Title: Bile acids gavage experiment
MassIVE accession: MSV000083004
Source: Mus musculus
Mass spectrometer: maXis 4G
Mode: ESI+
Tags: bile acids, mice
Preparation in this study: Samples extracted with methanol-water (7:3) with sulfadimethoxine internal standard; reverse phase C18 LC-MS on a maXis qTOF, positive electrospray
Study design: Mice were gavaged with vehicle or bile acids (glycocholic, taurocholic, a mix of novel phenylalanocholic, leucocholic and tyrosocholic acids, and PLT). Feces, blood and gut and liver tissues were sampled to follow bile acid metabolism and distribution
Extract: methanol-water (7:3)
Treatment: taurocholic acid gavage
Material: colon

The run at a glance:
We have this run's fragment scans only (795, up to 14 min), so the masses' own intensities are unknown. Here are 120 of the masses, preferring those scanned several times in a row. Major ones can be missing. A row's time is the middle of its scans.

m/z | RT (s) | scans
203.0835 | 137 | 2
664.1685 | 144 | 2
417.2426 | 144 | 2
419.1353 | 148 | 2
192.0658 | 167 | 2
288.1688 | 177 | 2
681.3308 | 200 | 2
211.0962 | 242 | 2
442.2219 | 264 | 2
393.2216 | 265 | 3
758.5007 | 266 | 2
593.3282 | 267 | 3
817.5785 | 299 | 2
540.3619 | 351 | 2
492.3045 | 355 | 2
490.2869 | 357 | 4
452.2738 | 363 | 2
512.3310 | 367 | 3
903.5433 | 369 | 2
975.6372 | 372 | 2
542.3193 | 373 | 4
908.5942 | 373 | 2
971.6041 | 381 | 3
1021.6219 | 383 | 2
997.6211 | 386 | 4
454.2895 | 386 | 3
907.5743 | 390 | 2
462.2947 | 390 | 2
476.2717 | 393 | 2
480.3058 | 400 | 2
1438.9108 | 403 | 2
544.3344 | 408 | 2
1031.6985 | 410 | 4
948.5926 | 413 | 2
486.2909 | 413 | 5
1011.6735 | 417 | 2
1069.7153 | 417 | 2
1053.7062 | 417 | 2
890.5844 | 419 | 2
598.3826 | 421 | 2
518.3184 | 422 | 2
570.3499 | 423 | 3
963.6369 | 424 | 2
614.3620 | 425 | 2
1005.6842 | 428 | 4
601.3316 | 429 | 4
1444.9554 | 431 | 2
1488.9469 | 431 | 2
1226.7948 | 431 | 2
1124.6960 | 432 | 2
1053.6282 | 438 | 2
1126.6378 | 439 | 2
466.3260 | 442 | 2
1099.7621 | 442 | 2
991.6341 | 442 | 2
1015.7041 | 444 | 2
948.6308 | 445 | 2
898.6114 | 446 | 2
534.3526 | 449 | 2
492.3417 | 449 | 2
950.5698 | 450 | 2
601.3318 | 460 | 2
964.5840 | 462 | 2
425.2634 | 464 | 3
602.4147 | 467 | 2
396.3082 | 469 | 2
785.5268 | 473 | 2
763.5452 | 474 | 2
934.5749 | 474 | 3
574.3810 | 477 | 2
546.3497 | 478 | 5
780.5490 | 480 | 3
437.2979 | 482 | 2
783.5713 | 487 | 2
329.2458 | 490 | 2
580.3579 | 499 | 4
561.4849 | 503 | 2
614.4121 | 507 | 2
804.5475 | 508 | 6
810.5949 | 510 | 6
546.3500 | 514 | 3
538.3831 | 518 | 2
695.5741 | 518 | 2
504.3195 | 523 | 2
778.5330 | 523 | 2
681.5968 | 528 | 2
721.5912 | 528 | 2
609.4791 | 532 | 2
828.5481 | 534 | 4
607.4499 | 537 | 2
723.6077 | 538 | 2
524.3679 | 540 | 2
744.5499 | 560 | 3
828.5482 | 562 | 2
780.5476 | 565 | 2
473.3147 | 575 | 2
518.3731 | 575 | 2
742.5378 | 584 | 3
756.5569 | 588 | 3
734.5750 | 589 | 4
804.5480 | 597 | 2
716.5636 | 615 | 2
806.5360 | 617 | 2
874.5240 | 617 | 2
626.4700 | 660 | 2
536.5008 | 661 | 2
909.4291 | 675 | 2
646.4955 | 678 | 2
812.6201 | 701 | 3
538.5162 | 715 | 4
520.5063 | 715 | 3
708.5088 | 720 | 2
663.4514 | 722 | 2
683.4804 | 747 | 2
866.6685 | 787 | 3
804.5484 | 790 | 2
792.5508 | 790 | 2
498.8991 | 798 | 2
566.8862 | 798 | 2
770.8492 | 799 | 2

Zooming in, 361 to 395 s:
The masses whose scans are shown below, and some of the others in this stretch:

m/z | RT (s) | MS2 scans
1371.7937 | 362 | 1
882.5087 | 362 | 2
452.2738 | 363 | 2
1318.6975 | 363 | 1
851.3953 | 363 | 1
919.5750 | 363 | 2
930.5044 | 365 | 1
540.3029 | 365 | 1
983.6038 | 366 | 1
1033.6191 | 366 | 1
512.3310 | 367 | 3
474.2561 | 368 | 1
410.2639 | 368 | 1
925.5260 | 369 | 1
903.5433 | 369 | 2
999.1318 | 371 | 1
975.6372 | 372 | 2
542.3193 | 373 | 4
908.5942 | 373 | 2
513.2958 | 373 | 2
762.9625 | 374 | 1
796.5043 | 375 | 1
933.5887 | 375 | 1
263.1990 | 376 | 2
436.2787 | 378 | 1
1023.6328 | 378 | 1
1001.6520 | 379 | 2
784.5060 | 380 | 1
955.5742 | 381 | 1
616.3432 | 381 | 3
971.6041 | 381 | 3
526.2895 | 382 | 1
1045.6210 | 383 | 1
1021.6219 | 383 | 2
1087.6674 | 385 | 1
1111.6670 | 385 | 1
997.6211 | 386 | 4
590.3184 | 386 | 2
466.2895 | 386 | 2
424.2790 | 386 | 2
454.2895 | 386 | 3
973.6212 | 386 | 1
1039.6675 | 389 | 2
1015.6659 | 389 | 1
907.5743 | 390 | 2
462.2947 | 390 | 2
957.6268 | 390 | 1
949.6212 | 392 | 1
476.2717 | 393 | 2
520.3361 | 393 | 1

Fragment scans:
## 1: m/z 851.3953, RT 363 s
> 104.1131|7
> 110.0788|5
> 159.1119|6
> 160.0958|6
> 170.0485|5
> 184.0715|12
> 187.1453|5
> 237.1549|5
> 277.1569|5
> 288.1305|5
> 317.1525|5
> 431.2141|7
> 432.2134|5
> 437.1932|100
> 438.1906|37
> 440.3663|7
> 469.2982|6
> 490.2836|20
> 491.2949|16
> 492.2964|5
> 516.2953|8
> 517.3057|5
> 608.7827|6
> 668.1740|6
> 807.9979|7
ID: Ion formula probably C48H60NaO12+. This scan alone may not settle the call.
Fragment ions:
  277.1569 = C18H22NaO+
  431.2141 = C17H35O12+
  437.1932 = C24H30NaO6+
  438.1906 = C22H30O9+•
  490.2836 = C33H39NaO2+•
  491.2949 = C35H39O2+
  517.3057 = C35H42NaO2+

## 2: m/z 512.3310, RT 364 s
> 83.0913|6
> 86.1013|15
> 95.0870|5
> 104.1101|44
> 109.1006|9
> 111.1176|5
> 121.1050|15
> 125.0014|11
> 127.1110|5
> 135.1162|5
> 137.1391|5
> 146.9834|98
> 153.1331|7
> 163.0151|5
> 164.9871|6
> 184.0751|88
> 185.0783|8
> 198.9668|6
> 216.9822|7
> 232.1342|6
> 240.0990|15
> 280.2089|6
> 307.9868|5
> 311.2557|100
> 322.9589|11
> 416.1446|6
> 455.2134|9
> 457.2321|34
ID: Likely formula C24H50NO8P ([M+H]+, ion C24H51NO8P+).

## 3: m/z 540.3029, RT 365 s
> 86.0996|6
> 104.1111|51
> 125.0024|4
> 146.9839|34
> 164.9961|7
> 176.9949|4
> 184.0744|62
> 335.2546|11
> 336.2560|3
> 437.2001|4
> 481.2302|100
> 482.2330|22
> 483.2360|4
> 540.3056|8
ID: Probably LPC 18:3, C26H48NO7P, as [M+Na]+.
Fragment ions:
  146.9839 = C4H4O4P+
  184.0744 = C5H15NO4P+
  335.2546 = C19H36NaO3+
  481.2302 = C23H39NaO7P+ (C3H9N lost)
  540.3056 = C26H48NNaO7P+ precursor

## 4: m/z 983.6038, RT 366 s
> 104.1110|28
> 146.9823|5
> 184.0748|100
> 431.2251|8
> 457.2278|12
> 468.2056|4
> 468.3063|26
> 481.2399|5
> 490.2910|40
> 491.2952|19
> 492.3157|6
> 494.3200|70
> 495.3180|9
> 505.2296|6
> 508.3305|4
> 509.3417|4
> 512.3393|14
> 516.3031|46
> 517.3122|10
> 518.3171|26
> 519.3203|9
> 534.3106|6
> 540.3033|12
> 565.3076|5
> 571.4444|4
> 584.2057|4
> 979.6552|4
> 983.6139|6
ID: Ion formula probably C48H93N2O14P2+. This ion alone may not settle the call.
Fragment ions:
  184.0748 = C12H10NO+
  983.6139 = C48H93N2O14P2+ precursor

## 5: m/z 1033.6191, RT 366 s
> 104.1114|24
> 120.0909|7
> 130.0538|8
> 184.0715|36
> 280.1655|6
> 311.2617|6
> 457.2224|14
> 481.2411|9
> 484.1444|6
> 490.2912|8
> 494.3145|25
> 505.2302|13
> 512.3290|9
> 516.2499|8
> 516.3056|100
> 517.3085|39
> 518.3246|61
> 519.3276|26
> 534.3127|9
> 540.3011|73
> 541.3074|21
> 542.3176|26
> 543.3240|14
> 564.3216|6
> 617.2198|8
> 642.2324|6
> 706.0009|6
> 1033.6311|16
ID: Ion formula probably C50H96N2NaO14P2+. This ion alone may not settle the call.
Fragment ions:
  516.3056 = C24H48NNaO7P+
  617.2198 = C21H44N2NaO13P2+
  1033.6311 = C50H96N2NaO14P2+ precursor

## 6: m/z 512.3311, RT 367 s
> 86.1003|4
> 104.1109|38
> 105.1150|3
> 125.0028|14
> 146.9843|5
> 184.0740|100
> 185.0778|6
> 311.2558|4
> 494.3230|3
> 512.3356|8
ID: Tentatively the lipid LPC 16:0;O (C24H50NO8P, [M+H]+).
Fragment ions:
  146.9843 = C4H4O4P+
  184.0740 = C5H15NO4P+
  512.3356 = C24H51NO8P+ precursor

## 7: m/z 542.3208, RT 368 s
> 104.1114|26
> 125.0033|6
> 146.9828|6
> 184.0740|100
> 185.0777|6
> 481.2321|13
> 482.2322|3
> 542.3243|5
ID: Tentatively the lipid LPC 20:5 (C28H48NO7P, [M+H]+). This scan alone may not settle the call.
Fragment ions:
  184.0740 = C5H15NO4P+
  542.3243 = C28H49NO7P+ precursor

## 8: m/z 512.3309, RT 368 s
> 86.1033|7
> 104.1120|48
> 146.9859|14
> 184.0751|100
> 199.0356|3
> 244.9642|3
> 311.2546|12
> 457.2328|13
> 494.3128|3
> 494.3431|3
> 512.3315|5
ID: Tentatively the lipid LPC 16:0;O (C24H50NO8P, [M+H]+). This scan alone may not settle the call.
Fragment ions:
  184.0751 = C12H10NO+
  512.3315 = C24H51NO8P+ precursor

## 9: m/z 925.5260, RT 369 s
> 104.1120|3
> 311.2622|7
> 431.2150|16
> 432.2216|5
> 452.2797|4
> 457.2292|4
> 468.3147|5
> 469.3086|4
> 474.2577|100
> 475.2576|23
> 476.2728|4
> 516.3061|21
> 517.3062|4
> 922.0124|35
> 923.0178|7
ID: Tentatively the lipid LPE 16:1 (C21H42NO7P, [2M+Na]+). This ion alone may not settle the call.

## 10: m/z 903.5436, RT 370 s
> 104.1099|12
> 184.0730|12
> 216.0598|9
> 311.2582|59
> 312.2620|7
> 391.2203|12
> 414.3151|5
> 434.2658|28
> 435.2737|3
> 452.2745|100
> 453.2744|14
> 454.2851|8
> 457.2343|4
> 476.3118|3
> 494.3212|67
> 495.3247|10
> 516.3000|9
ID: Appears at about the same time as scan 9, and together they fit one molecule, C21H42NO7P, as [2M+Na]+ there and [2M+H]+ here. Tentatively the lipid LPE 16:1 (C21H42NO7P, [2M+H]+). This ion alone may not settle the call.
Fragment ions:
  184.0730 = C5H15NO4P+
  311.2582 = C19H35O3+
  434.2658 = C21H41NO6P+

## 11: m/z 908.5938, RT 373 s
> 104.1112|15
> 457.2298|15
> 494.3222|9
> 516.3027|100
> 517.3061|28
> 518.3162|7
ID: Ion formula probably C50H87NO11P+. This scan alone may not settle the call.
Fragment ions:
  494.3222 = C24H49NO7P+
  516.3027 = C30H45O5P+•

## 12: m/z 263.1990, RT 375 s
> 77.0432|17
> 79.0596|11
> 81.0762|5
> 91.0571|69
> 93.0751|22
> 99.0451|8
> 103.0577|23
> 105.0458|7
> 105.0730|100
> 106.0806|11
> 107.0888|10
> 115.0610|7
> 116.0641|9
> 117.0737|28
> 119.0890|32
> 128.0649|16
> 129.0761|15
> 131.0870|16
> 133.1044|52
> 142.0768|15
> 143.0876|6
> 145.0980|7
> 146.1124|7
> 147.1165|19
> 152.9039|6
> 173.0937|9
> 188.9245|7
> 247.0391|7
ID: The ion is C17H27O2+. This scan alone may not settle the call. Much of the strong signal is not assigned to this ion.

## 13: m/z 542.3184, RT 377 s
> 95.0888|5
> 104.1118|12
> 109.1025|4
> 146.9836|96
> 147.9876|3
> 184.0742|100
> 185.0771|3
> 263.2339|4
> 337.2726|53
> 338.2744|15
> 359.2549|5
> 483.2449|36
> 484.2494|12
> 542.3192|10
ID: The ion is C26H50NNaO7P+. Likely class: Glycerophospholipids.
Fragment ions:
  146.9836 = C4H4O4P+
  359.2549 = C21H36NaO3+
  542.3192 = C26H50NNaO7P+ precursor

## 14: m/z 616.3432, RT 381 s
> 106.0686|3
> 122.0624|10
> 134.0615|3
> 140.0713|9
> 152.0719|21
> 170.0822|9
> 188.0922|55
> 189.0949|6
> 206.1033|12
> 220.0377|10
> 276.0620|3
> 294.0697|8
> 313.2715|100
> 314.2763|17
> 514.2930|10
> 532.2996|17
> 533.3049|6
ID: Ion formula probably C27H55NO12P+. This scan alone may not settle the call.

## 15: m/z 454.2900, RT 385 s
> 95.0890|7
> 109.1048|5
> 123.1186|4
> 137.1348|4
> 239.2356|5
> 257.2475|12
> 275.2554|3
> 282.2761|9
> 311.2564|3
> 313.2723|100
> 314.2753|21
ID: Lipid: LPE 16:0 (C21H44NO7P, [M+H]+).
Fragment ions:
  257.2475 = C16H33O2+
  313.2723 = C19H37O3+

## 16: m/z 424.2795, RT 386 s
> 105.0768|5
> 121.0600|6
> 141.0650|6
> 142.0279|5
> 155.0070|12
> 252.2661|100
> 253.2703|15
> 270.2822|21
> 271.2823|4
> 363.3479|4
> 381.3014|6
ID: The ion is C20H43NO6P+. This scan alone may not settle the call.

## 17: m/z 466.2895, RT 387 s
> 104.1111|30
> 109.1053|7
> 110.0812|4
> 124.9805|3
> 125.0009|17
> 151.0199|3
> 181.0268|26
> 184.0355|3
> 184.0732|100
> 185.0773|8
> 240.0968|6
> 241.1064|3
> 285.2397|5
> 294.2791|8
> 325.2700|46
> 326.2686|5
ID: The ion is C22H45NO7P+. This scan alone may not settle the call.
Fragment ions:
  181.0268 = C5H10O5P+
  184.0732 = C5H15NO4P+
  294.2791 = C19H36NO+
  326.2686 = C19H36NO3+

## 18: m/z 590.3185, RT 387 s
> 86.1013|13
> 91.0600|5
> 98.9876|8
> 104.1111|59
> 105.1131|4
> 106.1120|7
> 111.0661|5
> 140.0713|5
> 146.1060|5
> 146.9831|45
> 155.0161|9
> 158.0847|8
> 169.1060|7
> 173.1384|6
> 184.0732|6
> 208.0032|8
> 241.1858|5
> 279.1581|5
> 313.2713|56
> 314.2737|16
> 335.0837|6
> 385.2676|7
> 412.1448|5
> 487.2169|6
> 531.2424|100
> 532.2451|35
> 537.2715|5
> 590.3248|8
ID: Ion formula probably C30H50NNaO7P+. Much of the strong signal is not assigned to this ion.

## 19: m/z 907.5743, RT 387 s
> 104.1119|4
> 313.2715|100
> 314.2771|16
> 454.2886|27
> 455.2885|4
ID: Elutes with scan 15, and the two masses fit one molecule, C21H44NO7P, as [M+H]+ there and [2M+H]+ here. The ion is then C42H89N2O14P2+.

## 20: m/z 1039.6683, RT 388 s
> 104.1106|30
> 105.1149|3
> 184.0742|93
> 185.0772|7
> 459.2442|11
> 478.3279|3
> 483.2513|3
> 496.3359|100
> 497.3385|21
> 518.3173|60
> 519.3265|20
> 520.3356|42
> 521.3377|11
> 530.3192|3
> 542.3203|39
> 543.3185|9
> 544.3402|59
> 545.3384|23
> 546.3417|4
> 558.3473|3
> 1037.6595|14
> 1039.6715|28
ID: The ion is C52H101N2O14P2+. This ion alone may not settle the call.

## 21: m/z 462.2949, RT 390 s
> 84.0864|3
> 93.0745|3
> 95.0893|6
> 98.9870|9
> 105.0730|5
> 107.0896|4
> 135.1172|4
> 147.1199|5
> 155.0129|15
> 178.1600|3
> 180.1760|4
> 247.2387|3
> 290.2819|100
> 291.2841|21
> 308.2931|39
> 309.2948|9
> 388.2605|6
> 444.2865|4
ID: Ion formula probably C23H45NO6P+. This scan alone may not settle the call.

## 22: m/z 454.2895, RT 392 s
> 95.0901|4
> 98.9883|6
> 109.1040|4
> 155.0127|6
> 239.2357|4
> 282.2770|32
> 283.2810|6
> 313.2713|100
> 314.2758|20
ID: Fragments are those of a lysophosphatidylethanolamine. Mass fits LPE 16:0, C21H44NO7P, as [M+H]+.

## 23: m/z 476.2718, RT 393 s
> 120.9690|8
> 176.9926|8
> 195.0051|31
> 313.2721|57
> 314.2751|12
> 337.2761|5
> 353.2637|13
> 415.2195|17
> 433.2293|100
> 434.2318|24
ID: Ion formula probably C21H44NNaO7P+. This scan alone may not settle the call.

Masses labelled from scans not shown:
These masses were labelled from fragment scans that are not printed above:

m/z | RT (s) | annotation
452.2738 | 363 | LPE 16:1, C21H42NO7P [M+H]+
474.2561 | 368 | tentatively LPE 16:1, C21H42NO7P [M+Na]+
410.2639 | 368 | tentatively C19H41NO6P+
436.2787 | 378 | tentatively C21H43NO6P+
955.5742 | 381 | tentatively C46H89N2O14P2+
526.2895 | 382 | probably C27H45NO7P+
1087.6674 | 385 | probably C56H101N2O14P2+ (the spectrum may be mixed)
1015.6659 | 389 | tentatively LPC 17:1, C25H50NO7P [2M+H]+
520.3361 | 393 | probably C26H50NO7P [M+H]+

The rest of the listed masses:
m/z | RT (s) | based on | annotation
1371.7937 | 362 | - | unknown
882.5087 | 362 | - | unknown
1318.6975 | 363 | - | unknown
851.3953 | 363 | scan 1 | tentatively C48H60NaO12+
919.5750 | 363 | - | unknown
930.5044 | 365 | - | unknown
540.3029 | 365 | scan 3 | likely LPC 18:3, C26H48NO7P [M+Na]+
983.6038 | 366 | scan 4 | tentatively C48H93N2O14P2+
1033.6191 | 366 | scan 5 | tentatively C50H96N2NaO14P2+
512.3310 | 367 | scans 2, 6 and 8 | tentatively LPC 16:0;O, C24H50NO8P [M+H]+
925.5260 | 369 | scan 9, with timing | probably [2M+Na]+ of the molecule that gives 474.2561 (tentatively LPE 16:1)
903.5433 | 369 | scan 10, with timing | probably [2M+H]+ of the molecule that gives 474.2561 (tentatively LPE 16:1)
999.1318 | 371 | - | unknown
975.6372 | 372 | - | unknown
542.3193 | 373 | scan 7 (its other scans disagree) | tentatively LPC 20:5, C28H48NO7P [M+H]+
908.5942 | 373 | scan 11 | tentatively C50H87NO11P+
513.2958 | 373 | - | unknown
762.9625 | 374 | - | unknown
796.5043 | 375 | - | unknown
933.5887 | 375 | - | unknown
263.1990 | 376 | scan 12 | probably C17H27O2+ (the spectrum may be mixed)
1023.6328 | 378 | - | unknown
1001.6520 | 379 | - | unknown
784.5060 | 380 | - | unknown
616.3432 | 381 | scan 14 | tentatively C27H55NO12P+
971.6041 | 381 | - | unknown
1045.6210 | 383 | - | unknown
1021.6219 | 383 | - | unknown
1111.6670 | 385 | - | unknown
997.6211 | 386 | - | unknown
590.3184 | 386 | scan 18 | tentatively C30H50NNaO7P+ (the spectrum may be mixed)
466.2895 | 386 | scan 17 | probably C22H45NO7P+
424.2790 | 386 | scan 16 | probably C20H43NO6P+
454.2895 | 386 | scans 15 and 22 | LPE 16:0, C21H44NO7P [M+H]+
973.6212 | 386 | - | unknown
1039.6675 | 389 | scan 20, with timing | probably [2M+H]+ of the molecule that gives 520.3361 (C26H50NO7P)
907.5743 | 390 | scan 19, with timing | probably [2M+H]+ of the molecule that gives 454.2895 (LPE 16:0)
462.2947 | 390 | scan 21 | tentatively C23H45NO6P+
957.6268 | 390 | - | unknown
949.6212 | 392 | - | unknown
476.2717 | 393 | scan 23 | tentatively C21H44NNaO7P+

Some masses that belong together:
- At 368 s, 3 masses probably come from one molecule, tentatively LPE 16:1 (C21H42NO7P): 474.2561 [M+Na]+, 903.5433 [2M+H]+ and 925.5260 [2M+Na]+.
- At 386 s, 2 masses probably come from one molecule, LPE 16:0 (C21H44NO7P): 454.2895 [M+H]+ and 907.5743 [2M+H]+.
- At 393 s, 2 masses probably come from one molecule, C26H50NO7P: 520.3361 [M+H]+ and 1039.6675 [2M+H]+.